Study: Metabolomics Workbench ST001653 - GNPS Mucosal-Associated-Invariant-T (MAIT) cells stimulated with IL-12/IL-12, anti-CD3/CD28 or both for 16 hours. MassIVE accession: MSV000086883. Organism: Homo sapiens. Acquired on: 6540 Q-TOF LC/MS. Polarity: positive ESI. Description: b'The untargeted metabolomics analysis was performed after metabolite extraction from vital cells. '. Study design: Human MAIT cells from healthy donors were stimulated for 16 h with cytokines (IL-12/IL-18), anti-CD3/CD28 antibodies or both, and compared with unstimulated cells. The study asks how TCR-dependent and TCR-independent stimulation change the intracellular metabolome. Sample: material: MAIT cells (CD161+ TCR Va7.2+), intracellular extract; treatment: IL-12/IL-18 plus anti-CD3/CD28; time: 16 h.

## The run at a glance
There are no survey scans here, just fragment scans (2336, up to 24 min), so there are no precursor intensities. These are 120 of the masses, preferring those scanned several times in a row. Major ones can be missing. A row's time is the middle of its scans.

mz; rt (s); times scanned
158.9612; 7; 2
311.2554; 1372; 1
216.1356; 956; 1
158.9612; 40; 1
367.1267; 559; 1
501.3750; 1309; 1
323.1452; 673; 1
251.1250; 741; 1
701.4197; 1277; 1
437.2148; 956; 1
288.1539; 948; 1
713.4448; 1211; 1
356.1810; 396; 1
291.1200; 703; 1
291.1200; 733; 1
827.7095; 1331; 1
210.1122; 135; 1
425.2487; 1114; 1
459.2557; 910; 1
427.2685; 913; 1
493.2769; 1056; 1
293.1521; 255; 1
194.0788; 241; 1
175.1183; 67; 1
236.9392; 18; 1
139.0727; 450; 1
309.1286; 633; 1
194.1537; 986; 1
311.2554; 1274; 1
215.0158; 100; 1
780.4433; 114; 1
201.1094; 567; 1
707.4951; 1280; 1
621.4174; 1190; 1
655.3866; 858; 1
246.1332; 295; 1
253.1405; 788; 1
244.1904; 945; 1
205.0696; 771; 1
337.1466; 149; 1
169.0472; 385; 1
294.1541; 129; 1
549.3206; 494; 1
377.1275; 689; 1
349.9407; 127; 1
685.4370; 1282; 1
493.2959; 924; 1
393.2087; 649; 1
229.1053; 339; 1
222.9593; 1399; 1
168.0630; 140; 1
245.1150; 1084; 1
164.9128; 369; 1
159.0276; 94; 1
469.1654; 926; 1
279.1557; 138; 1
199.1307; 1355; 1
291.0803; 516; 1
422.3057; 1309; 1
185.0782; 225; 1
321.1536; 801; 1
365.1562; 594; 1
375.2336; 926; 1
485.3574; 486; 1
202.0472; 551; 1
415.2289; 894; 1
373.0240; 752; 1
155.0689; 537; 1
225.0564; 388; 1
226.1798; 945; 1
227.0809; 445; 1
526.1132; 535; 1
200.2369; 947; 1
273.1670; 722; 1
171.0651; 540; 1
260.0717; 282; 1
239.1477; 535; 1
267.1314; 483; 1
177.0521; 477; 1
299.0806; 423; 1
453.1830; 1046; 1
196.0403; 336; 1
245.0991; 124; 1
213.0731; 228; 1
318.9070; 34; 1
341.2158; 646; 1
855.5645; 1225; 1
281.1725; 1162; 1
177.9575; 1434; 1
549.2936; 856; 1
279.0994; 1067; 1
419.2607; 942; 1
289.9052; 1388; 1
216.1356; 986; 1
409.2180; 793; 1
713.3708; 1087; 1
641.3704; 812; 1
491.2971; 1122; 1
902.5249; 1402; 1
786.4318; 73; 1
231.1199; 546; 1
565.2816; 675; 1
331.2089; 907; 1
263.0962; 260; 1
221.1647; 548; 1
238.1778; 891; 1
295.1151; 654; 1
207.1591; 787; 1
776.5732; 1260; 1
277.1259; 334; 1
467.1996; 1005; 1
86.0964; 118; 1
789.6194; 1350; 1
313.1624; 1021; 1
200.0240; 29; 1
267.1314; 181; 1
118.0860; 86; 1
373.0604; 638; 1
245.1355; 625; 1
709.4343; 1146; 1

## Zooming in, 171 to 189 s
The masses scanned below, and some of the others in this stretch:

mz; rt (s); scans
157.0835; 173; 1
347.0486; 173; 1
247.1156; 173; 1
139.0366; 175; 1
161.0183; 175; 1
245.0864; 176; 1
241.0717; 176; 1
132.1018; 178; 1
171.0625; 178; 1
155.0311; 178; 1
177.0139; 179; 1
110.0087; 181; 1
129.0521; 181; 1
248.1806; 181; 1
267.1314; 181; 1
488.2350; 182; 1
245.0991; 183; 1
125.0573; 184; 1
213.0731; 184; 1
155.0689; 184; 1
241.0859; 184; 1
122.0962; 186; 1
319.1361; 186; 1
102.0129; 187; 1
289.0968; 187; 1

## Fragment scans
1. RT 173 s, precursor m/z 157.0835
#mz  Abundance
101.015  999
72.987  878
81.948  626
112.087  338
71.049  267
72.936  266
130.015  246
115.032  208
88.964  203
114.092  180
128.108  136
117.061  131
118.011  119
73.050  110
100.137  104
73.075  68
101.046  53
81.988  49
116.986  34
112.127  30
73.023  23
Low-mass fragments fit 112.087 C5H10N3+.

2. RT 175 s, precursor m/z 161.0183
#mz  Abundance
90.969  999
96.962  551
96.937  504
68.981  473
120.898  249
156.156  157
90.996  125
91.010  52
Likely inorganic or metal-containing ion.

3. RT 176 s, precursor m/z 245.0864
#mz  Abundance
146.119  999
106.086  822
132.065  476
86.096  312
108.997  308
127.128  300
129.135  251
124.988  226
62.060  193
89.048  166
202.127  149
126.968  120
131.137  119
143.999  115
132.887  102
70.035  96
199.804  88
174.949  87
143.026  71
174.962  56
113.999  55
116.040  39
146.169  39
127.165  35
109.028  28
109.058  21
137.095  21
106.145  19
Low-mass fragments fit 132.065 C5H10NO3+, 106.086 C4H12NO2+, 62.060 C2H8NO+.

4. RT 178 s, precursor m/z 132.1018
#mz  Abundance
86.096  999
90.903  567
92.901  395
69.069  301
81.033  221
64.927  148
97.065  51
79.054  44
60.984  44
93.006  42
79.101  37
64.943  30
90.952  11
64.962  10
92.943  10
Likely formula C6H13NO2 ([M+H]+, ion C6H14NO2+). Some main peaks are unassigned, so the spectrum may be mixed.

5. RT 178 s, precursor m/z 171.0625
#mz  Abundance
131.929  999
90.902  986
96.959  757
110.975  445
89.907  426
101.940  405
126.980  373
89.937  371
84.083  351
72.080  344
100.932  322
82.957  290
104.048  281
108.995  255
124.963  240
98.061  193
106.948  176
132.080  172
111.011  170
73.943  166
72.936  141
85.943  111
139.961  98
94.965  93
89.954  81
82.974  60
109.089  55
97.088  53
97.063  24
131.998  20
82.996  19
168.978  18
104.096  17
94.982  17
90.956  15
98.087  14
Low-mass fragments fit 98.061 C5H8NO+.

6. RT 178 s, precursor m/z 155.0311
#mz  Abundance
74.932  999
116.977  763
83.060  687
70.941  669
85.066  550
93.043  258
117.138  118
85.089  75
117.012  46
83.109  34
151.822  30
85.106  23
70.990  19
Unknown.

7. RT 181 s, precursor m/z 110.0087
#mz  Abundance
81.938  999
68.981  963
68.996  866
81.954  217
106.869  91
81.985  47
Best ion formula, uncertain: CH4NO5+. Some main peaks are unassigned, so the spectrum may be mixed.

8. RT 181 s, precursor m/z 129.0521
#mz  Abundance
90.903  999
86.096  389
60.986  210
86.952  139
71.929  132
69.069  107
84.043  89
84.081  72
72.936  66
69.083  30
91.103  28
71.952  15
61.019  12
Likely inorganic or metal-containing ion. This scan alone may not settle the call.

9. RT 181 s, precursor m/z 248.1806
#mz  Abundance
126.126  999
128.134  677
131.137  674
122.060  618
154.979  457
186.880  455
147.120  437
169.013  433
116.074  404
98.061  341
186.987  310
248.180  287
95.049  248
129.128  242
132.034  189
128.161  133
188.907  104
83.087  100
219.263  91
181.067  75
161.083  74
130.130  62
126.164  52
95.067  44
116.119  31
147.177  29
Low-mass fragments fit 129.128 C8H17O+.

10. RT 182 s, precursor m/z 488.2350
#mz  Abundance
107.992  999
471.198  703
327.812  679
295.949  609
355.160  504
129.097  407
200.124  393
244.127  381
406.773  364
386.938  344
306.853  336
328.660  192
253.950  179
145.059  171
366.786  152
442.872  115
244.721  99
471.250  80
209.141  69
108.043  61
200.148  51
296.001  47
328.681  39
Best ion formula, uncertain: C20H34N5O9+. This scan alone may not settle the call. Some main peaks are unassigned, so the spectrum may be mixed.

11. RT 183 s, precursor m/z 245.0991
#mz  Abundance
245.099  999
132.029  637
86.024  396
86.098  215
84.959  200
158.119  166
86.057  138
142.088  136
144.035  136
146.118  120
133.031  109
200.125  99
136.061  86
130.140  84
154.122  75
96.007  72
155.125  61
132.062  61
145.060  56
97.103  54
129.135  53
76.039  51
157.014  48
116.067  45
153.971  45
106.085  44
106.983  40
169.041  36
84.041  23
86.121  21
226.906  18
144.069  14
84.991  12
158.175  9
Low-mass fragments fit 86.024 C3H4NO2+, 76.039 C2H6NO2+.

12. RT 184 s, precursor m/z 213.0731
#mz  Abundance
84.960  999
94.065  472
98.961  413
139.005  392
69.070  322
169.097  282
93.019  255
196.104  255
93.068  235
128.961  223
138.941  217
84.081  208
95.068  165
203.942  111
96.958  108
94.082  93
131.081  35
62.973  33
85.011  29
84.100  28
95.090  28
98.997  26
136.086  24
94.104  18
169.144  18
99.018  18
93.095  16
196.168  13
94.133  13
Low-mass fragments fit 94.065 C6H8N+, 69.070 C5H9+.

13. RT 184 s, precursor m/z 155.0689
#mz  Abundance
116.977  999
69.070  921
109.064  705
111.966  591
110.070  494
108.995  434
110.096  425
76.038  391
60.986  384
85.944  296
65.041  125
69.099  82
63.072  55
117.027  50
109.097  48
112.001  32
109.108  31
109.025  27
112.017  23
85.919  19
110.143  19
Losses from the precursor: CH2O2 to 109.064. Low-mass fragments fit 110.070 C5H8N3+, 69.070 C5H9+. Possible markers: 110.070 (histidine immonium).

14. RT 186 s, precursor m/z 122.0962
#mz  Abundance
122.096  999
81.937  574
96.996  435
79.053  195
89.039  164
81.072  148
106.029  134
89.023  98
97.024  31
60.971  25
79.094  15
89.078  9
Best ion formula, uncertain: C8H12N+. Some main peaks are unassigned, so the spectrum may be mixed.

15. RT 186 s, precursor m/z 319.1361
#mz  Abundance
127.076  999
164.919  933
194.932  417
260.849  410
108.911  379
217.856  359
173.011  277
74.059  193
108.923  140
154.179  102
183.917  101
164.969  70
Low-mass fragments fit 127.076 C7H11O2+, 74.059 C3H8NO+.

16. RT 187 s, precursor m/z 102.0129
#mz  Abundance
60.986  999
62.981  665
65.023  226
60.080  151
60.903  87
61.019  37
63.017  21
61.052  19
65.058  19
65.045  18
Likely inorganic or metal-containing ion. This scan alone may not settle the call.

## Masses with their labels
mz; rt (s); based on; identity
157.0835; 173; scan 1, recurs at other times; unknown (perhaps background, or a peak's tail)
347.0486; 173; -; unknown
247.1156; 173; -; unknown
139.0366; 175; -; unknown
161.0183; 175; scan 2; probably an inorganic or metal-containing ion
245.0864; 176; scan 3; unknown
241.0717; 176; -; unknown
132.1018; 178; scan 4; probably C6H13NO2 [M+H]+ (the spectrum may be mixed)
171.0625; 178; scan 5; unknown
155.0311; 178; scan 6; unknown
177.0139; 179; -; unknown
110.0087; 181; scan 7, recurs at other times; tentatively CH4NO5+ (the spectrum may be mixed) (perhaps background, or a peak's tail)
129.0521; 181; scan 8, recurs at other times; probably an inorganic or metal-containing ion (perhaps background, or a peak's tail)
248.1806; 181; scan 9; unknown
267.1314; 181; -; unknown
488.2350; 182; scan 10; tentatively C20H34N5O9+ (the spectrum may be mixed)
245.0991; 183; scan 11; unknown
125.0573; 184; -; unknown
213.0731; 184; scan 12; unknown
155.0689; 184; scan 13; unknown
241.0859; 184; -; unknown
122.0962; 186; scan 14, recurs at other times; tentatively C8H12N+ (the spectrum may be mixed) (perhaps background, or a peak's tail)
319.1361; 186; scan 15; unknown
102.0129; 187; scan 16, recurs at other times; probably an inorganic or metal-containing ion (perhaps background, or a peak's tail)
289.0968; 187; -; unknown